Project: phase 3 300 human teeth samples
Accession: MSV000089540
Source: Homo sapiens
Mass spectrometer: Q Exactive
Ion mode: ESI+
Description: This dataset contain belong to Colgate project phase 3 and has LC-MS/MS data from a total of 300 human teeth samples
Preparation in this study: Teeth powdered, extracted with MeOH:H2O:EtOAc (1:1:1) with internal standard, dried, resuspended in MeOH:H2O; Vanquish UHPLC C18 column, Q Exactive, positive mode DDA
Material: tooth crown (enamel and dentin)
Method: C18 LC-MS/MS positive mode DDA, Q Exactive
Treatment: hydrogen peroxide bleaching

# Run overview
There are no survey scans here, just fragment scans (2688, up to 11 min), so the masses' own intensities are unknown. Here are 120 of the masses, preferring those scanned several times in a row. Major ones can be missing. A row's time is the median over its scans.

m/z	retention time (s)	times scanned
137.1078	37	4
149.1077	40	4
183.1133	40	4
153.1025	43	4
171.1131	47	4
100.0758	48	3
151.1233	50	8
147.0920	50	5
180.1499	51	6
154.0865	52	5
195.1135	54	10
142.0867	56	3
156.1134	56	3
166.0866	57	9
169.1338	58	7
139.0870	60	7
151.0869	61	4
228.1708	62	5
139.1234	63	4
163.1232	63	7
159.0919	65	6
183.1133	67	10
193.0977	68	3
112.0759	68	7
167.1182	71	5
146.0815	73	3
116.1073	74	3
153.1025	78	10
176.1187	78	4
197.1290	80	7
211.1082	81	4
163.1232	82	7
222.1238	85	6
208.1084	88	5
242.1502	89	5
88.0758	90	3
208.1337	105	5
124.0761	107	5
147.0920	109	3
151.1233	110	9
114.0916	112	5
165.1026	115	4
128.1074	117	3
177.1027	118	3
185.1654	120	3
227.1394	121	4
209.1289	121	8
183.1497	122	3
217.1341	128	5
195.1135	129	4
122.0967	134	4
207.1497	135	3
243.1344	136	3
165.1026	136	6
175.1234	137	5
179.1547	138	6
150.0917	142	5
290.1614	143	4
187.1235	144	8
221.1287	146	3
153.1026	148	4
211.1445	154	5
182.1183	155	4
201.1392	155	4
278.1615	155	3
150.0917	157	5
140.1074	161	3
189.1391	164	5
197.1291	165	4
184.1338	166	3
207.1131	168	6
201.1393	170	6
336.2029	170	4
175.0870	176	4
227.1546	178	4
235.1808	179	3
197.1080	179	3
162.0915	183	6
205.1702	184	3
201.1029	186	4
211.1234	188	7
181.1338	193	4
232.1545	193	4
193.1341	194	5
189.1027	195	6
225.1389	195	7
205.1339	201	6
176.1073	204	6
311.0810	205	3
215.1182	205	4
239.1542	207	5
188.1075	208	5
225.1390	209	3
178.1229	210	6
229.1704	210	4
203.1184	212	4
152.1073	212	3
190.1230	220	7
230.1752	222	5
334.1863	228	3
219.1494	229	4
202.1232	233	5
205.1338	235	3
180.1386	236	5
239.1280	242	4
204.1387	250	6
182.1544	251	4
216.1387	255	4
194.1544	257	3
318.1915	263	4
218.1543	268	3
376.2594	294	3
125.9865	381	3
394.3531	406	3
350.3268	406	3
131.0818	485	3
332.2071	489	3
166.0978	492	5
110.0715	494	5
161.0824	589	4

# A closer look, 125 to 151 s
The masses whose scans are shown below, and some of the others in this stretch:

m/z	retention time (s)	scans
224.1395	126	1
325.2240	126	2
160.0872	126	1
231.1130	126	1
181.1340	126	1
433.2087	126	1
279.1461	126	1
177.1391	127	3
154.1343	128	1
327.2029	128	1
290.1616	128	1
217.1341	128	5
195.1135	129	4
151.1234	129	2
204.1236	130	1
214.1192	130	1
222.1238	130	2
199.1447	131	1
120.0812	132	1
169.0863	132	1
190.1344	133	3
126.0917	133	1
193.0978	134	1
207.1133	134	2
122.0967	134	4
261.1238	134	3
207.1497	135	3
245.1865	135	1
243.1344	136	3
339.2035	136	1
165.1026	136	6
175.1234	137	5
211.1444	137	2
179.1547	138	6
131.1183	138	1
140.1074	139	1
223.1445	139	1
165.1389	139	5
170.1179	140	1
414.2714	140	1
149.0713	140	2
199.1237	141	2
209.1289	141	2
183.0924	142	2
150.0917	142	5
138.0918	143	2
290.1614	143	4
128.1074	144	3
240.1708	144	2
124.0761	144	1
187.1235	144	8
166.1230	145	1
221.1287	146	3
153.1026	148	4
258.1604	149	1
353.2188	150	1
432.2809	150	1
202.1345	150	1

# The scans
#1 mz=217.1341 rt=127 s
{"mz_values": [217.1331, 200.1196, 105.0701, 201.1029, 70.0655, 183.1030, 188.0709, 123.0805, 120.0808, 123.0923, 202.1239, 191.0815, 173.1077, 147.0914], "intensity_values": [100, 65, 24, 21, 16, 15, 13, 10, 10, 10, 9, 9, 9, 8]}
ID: Ion formula probably C13H17N2O+. This scan alone may not settle the call.

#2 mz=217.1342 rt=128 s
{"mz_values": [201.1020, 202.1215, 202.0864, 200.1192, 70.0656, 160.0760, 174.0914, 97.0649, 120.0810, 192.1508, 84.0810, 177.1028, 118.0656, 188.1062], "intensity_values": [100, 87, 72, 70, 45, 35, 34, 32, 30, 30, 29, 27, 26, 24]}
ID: Ion formula probably C13H17N2O+. This scan alone may not settle the call.
Annotated peaks:
m/z 70.0656 C4H8N+
m/z 84.0810 C5H10N+
m/z 97.0649 C6H9O+
m/z 118.0656 C8H8N+ (C5H9NO lost)
m/z 120.0810 C8H10N+ (C5H7NO lost)
m/z 160.0760 C10H10NO+ (C3H7N lost)
m/z 174.0914 C11H12NO+ (C2H5N lost)
m/z 177.1028 C10H13N2O+ (C3H4 lost)
m/z 201.1020 C12H13N2O+ (CH4 lost)

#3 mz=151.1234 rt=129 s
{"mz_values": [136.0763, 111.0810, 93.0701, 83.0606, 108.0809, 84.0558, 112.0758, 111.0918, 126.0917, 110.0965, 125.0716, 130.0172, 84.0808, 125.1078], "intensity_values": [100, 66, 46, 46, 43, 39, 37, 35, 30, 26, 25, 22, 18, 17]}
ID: Ion formula C9H15N2+; adduct and structure open. This scan alone may not settle the call. Much of the strong signal is not assigned to this ion.

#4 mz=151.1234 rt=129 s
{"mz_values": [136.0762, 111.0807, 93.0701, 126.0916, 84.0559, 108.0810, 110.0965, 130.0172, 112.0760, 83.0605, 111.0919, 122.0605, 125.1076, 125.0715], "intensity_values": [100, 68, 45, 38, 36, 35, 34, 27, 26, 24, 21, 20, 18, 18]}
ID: Ion formula C9H15N2+; adduct and structure open. This scan alone may not settle the call. Much of the strong signal is not assigned to this ion.

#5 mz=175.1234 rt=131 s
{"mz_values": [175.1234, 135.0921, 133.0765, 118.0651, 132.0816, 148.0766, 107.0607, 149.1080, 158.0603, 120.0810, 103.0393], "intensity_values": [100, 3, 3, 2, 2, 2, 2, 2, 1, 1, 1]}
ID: Ion formula C11H15N2+; adduct and structure open.
Annotated peaks:
m/z 107.0607 C6H7N2+ (C5H8 lost)
m/z 118.0651 C8H8N+ (C3H7N lost)
m/z 120.0810 C8H10N+ (C3H5N lost)
m/z 132.0816 C9H10N+ (C2H5N lost)
m/z 133.0765 C8H9N2+ (C3H6 lost)
m/z 135.0921 C8H11N2+ (C3H4 lost)
m/z 149.1080 C9H13N2+ (C2H2 lost)
m/z 175.1234 C11H15N2+ precursor

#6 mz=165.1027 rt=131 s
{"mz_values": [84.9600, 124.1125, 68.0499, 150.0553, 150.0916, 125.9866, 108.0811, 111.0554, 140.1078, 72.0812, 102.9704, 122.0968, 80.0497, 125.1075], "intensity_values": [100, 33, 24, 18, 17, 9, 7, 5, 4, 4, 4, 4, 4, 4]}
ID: Ion formula probably C9H13N2O+. This scan alone may not settle the call. Much of the strong signal is not assigned to this ion.

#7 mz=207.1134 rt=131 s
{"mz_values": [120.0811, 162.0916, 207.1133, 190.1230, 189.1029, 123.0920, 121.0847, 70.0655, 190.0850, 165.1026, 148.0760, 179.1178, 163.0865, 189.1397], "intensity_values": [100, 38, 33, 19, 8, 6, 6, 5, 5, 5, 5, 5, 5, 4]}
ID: Ion formula C11H15N2O2+; adduct and structure open.
Annotated peaks:
m/z 70.0655 C4H8N+
m/z 120.0811 C8H10N+ (C3H5NO2 lost)
m/z 123.0920 C7H11N2+ (C4H4O2 lost)
m/z 148.0760 C9H10NO+ (C2H5NO lost)
m/z 162.0916 C10H12NO+ (CH3NO lost)
m/z 163.0865 C9H11N2O+ (C2H4O lost)
m/z 165.1026 C9H13N2O+ (C2H2O lost)
m/z 179.1178 C10H15N2O+ (CO lost)
m/z 189.1029 C11H13N2O+ (H2O lost)
m/z 207.1133 C11H15N2O2+ precursor
Ranked candidates for C11H14N2O2 [M+H]+:
2-acetamido-3-phenylpropanamide, CC(=O)NC(Cc1ccccc1)C(N)=O: 11%
none of these: 89%

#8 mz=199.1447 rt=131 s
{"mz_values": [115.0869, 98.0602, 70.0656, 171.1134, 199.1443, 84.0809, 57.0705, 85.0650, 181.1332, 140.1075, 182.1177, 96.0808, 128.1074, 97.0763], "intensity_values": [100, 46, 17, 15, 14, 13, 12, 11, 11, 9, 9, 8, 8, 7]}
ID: Ion formula C10H19N2O2+; adduct and structure open.
Annotated peaks:
m/z 57.0705 C4H9+
m/z 70.0656 C4H8N+
m/z 84.0809 C5H10N+
m/z 85.0650 C5H9O+
m/z 96.0808 C6H10N+
m/z 97.0763 C5H9N2+
m/z 98.0602 C5H8NO+
m/z 115.0869 C5H11N2O+ (C5H8O lost)
m/z 128.1074 C7H14NO+ (C3H5NO lost)
m/z 140.1075 C8H14NO+ (C2H5NO lost)
m/z 171.1134 C8H15N2O2+ (C2H4 lost)
m/z 181.1332 C10H17N2O+ (H2O lost)
m/z 182.1177 C10H16NO2+ (NH3 lost)
m/z 199.1443 C10H19N2O2+ precursor

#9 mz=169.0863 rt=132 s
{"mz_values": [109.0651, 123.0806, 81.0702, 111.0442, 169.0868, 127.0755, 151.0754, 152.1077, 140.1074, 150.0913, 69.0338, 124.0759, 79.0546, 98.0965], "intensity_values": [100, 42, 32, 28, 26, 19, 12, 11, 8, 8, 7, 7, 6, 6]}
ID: Ion formula C9H13O3+; adduct and structure open.
Annotated peaks:
m/z 69.0338 C4H5O+
m/z 79.0546 C6H7+ (C3H6O3 lost)
m/z 81.0702 C6H9+ (C3H4O3 lost)
m/z 109.0651 C7H9O+ (C2H4O2 lost)
m/z 111.0442 C6H7O2+ (C3H6O lost)
m/z 123.0806 C8H11O+ (CH2O2 lost)
m/z 127.0755 C7H11O2+ (C2H2O lost)
m/z 151.0754 C9H11O2+ (H2O lost)
m/z 169.0868 C9H13O3+ precursor

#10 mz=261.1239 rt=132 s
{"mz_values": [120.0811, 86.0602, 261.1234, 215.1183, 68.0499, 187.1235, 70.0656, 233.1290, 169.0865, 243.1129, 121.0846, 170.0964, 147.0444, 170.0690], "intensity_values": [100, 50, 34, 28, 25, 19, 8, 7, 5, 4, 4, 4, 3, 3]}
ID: [M+H]+ of C14H16N2O3; probably cyclo(-L-Phe-D-6-Hyp), O=C1C(Cc2ccccc2)N=C(O)C2(O)CCCN12 or a near isomer. Likely class: Carboxylic acids and derivatives.
Annotated peaks:
m/z 68.0499 C4H6N+
m/z 70.0656 C4H8N+
m/z 86.0602 C4H8NO+
m/z 120.0811 C8H10N+
m/z 169.0865 C9H13O3+ (C5H4N2 lost)
m/z 170.0964 C12H12N+ (C2H5NO3 lost)
m/z 187.1235 C12H15N2+ (C2H2O3 lost)
m/z 215.1183 C13H15N2O+ (CH2O2 lost)
m/z 233.1290 C13H17N2O2+ (CO lost)
m/z 243.1129 C14H15N2O2+ (H2O lost)
m/z 261.1234 C14H17N2O3+ precursor

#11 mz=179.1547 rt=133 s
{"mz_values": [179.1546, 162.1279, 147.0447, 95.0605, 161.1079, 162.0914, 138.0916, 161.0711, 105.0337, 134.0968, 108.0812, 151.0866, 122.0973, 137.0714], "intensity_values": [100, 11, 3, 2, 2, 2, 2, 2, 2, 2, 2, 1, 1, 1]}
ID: Ion formula probably C11H19N2+.
Annotated peaks:
m/z 95.0605 C5H7N2+ (C6H12 lost)
m/z 108.0812 C7H10N+ (C4H9N lost)
m/z 122.0973 C8H12N+ (C3H7N lost)
m/z 134.0968 C9H12N+ (C2H7N lost)
m/z 162.1279 C11H16N+ (NH3 lost)
m/z 179.1546 C11H19N2+ precursor

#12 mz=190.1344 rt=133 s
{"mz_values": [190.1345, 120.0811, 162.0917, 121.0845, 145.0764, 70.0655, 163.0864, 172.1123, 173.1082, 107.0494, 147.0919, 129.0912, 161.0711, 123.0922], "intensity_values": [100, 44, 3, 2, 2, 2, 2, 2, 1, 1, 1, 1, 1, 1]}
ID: Ion formula C11H16N3+; adduct and structure open. This scan alone may not settle the call.
Annotated peaks:
m/z 70.0655 C4H8N+
m/z 120.0811 C8H10N+ (C3H6N2 lost)
m/z 145.0764 C9H9N2+ (C2H7N lost)
m/z 190.1345 C11H16N3+ precursor

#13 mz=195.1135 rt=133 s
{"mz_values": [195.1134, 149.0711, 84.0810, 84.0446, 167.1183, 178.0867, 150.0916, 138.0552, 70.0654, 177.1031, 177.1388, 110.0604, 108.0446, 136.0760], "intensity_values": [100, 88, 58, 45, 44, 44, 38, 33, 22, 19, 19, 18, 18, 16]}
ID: Ion formula C10H15N2O2+; adduct and structure open.
Annotated peaks:
m/z 70.0654 C4H8N+
m/z 84.0446 C4H6NO+
m/z 84.0810 C5H10N+
m/z 108.0446 C6H6NO+ (C4H9NO lost)
m/z 110.0604 C6H8NO+ (C4H7NO lost)
m/z 136.0760 C8H10NO+ (C2H5NO lost)
m/z 138.0552 C7H8NO2+ (C3H7N lost)
m/z 149.0711 C8H9N2O+ (C2H6O lost)
m/z 150.0916 C9H12NO+ (CH3NO lost)
m/z 167.1183 C9H15N2O+ (CO lost)
m/z 177.1031 C10H13N2O+ (H2O lost)
m/z 178.0867 C10H12NO2+ (NH3 lost)
m/z 195.1134 C10H15N2O2+ precursor

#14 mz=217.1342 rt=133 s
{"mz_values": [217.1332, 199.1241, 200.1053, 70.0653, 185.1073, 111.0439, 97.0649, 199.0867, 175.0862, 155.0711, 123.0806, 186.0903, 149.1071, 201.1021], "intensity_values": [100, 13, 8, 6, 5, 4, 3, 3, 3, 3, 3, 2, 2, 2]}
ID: Ion C13H17N2O+, likely [M+H]+ of C13H16N2O; structure open.
Annotated peaks:
m/z 70.0653 C4H8N+
m/z 97.0649 C6H9O+
m/z 123.0806 C8H11O+ (C5H6N2 lost)
m/z 149.1071 C9H13N2+ (C4H4O lost)
m/z 175.0862 C10H11N2O+ (C3H6 lost)
m/z 185.1073 C12H13N2+ (CH4O lost)
m/z 199.1241 C13H15N2+ (H2O lost)
m/z 201.1021 C12H13N2O+ (CH4 lost)
m/z 217.1332 C13H17N2O+ precursor

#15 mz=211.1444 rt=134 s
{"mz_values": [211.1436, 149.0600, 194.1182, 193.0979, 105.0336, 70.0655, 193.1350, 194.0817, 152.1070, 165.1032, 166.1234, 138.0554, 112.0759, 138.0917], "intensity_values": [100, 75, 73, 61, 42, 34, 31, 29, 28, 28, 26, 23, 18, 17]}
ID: Ion C11H19N2O2+, likely [M+H]+ of C11H18N2O2; structure open.
Annotated peaks:
m/z 70.0655 C4H8N+
m/z 105.0336 C7H5O+
m/z 112.0759 C6H10NO+ (C5H9NO lost)
m/z 138.0554 C7H8NO2+ (C4H11N lost)
m/z 138.0917 C8H12NO+ (C3H7NO lost)
m/z 152.1070 C9H14NO+ (C2H5NO lost)
m/z 165.1032 C9H13N2O+ (C2H6O lost)
m/z 166.1234 C10H16NO+ (CH3NO lost)
m/z 193.1350 C11H17N2O+ (H2O lost)
m/z 194.1182 C11H16NO2+ (NH3 lost)
m/z 211.1436 C11H19N2O2+ precursor

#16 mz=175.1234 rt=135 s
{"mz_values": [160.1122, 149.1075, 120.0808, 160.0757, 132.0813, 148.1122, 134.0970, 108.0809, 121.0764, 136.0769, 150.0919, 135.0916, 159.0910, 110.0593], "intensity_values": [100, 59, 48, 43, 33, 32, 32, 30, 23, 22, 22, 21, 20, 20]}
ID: Ion formula C11H15N2+; adduct and structure open.
Annotated peaks:
m/z 108.0809 C7H10N+ (C4H5N lost)
m/z 120.0808 C8H10N+ (C3H5N lost)
m/z 121.0764 C7H9N2+ (C4H6 lost)
m/z 132.0813 C9H10N+ (C2H5N lost)
m/z 134.0970 C9H12N+ (C2H3N lost)
m/z 135.0916 C8H11N2+ (C3H4 lost)
m/z 148.1122 C10H14N+ (HCN lost)
m/z 149.1075 C9H13N2+ (C2H2 lost)

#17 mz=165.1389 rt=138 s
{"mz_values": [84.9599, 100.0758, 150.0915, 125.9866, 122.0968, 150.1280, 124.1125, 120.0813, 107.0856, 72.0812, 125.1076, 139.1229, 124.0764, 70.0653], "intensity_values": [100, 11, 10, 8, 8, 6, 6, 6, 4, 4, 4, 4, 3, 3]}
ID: Ion formula probably C10H17N2+. This scan alone may not settle the call. Much of the strong signal is not assigned to this ion.

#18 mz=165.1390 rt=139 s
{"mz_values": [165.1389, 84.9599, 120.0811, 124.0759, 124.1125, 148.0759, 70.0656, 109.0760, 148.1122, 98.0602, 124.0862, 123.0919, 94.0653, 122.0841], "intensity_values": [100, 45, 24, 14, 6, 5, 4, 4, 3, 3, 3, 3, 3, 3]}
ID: Ion formula probably C10H17N2+. This scan alone may not settle the call.

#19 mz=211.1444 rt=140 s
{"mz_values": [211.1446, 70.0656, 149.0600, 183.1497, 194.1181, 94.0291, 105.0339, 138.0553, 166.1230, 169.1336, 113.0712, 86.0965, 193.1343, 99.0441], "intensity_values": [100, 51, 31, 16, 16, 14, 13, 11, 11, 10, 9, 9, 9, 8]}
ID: Tentatively Cyclo(proline-leucine), CC(C)CC1NC(=O)C2CCCN2C1=O or a related isomer (C11H18N2O2, [M+H]+).
Annotated peaks:
m/z 70.0656 C4H8N+
m/z 86.0965 C5H12N+
m/z 94.0291 C5H4NO+
m/z 99.0441 C5H7O2+
m/z 105.0339 C7H5O+
m/z 113.0712 C5H9N2O+ (C6H10O lost)
m/z 138.0553 C7H8NO2+ (C4H11N lost)
m/z 166.1230 C10H16NO+ (CH3NO lost)
m/z 169.1336 C9H17N2O+ (C2H2O lost)
m/z 183.1497 C10H19N2O+ (CO lost)
m/z 193.1343 C11H17N2O+ (H2O lost)
m/z 194.1181 C11H16NO2+ (NH3 lost)
m/z 211.1446 C11H19N2O2+ precursor

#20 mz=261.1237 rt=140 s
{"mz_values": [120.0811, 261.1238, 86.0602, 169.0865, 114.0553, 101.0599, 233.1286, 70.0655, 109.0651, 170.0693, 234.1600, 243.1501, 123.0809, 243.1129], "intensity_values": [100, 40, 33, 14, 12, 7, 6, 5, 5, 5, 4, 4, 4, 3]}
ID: Tentatively cyclo(Phe-4-Hyp), O=C1C(Cc2ccccc2)N=C(O)C2CC(O)CN12 or a related isomer (C14H16N2O3, [M+H]+).
Annotated peaks:
m/z 70.0655 C4H8N+
m/z 86.0602 C4H8NO+
m/z 101.0599 C5H9O2+
m/z 109.0651 C7H9O+
m/z 114.0553 C5H8NO2+
m/z 120.0811 C8H10N+
m/z 169.0865 C9H13O3+ (C5H4N2 lost)
m/z 233.1286 C13H17N2O2+ (CO lost)
m/z 261.1238 C14H17N2O3+ precursor
Ranked candidates for C14H16N2O3 [M+H]+:
cyclo(Phe-4-Hyp), O=C1C(Cc2ccccc2)N=C(O)C2CC(O)CN12: 15%
cyclo(-L-Phe-D-6-Hyp), O=C1C(Cc2ccccc2)N=C(O)C2(O)CCCN12: 10%
none of these: 75%

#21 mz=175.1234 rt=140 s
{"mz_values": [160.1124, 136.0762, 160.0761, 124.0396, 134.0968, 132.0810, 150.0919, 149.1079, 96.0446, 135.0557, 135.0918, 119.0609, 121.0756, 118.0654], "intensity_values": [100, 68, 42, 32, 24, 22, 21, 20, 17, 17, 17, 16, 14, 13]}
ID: Ion formula probably C11H15N2+.

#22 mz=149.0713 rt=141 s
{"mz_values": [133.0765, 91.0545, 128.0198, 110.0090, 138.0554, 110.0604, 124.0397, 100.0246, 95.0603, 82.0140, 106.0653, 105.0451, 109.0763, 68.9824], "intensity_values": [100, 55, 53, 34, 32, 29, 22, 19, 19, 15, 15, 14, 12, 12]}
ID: Ion formula probably C8H9N2O+.

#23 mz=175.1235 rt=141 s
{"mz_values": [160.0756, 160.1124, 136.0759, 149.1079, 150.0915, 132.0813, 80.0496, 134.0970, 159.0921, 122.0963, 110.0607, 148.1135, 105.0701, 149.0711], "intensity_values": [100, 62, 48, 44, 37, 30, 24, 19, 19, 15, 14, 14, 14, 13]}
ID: Ion formula C11H15N2+; adduct and structure open.

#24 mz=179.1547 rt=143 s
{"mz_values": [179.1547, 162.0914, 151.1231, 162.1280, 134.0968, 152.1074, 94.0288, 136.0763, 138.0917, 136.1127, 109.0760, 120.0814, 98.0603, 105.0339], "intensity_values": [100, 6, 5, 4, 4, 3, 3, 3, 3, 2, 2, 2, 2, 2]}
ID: Ion formula probably C11H19N2+.

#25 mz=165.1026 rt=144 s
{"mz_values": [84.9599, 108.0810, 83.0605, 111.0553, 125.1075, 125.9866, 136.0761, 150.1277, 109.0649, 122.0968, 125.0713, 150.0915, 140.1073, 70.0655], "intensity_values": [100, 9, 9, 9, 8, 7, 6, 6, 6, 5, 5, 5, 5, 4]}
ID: Ion formula probably C9H13N2O+. This scan alone may not settle the call. Much of the strong signal is not assigned to this ion.

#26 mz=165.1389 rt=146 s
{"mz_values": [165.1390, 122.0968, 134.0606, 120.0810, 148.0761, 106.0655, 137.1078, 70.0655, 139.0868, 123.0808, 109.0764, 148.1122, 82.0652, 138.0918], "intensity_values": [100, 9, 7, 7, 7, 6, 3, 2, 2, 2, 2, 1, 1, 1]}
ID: Ion formula probably C10H17N2+.
Annotated peaks:
m/z 70.0655 C4H8N+ (C6H9N lost)
m/z 82.0652 C5H8N+ (C5H9N lost)
m/z 106.0655 C7H8N+ (C3H9N lost)
m/z 109.0764 C6H9N2+ (C4H8 lost)
m/z 120.0810 C8H10N+ (C2H7N lost)
m/z 122.0968 C8H12N+ (C2H5N lost)
m/z 137.1078 C8H13N2+ (C2H4 lost)
m/z 148.1122 C10H14N+ (NH3 lost)
m/z 165.1390 C10H17N2+ precursor
Ranked candidates for C10H16N2 [M+H]+:
C1=C(C2=NCCCC2)CCCN1: 11%
none of these: 89%

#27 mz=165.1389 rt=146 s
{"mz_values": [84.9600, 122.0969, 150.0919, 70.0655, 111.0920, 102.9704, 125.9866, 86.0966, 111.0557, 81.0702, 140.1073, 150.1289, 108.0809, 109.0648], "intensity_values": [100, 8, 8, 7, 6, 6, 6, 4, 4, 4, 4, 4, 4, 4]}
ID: Ion formula probably C10H17N2+. This scan alone may not settle the call. Much of the strong signal is not assigned to this ion.

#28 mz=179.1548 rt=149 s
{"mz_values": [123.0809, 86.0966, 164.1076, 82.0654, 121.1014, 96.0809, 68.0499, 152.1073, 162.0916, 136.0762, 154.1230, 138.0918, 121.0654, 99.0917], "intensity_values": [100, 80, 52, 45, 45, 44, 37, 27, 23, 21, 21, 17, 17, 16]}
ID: Ion formula C11H19N2+; adduct and structure open. This scan alone may not settle the call. Much of the strong signal is not assigned to this ion.

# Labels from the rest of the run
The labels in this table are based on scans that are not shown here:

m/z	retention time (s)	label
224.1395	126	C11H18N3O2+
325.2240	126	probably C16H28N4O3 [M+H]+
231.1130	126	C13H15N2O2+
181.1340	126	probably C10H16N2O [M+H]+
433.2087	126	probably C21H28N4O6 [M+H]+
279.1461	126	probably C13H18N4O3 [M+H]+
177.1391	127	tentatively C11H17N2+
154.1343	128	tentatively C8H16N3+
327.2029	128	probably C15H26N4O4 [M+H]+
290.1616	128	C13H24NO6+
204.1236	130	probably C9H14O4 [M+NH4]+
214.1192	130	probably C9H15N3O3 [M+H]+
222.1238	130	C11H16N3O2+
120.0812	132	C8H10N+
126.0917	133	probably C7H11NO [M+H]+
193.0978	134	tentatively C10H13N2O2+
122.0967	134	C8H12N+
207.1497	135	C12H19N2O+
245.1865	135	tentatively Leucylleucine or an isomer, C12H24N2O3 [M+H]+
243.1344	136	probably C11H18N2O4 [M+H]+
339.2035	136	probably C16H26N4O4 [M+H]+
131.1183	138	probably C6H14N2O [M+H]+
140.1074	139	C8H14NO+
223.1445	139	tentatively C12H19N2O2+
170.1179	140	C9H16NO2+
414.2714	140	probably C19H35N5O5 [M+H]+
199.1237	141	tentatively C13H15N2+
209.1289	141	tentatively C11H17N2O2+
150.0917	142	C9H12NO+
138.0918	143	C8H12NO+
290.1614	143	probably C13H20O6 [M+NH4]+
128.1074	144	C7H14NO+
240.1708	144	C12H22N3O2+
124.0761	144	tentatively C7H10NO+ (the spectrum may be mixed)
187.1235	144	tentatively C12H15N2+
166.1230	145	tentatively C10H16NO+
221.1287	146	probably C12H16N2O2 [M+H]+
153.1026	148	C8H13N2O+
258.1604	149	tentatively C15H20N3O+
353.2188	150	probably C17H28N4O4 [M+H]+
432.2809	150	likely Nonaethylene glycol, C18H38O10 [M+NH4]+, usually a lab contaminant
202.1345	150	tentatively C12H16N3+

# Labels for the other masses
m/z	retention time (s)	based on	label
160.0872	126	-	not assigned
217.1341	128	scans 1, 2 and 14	probably C13H16N2O [M+H]+
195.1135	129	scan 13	C10H15N2O2+
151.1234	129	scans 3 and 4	probably C9H15N2+ (the spectrum may be mixed)
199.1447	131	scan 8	C10H19N2O2+
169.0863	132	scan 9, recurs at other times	C9H13O3+ (perhaps background, or a peak's tail)
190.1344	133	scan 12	probably C11H16N3+
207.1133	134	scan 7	C11H15N2O2+
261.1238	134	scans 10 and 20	likely cyclo(-L-Phe-D-6-Hyp) or an isomer, C14H16N2O3 [M+H]+
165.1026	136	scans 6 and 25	tentatively C9H13N2O+ (the spectrum may be mixed)
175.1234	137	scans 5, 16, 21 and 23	C11H15N2+
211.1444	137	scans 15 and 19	tentatively Cyclo(proline-leucine) or an isomer, C11H18N2O2 [M+H]+
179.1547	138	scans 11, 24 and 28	tentatively C11H19N2+
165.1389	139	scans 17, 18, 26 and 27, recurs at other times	tentatively C10H17N2+ (the spectrum may be mixed) (perhaps background, or a peak's tail)
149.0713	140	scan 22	tentatively C8H9N2O+
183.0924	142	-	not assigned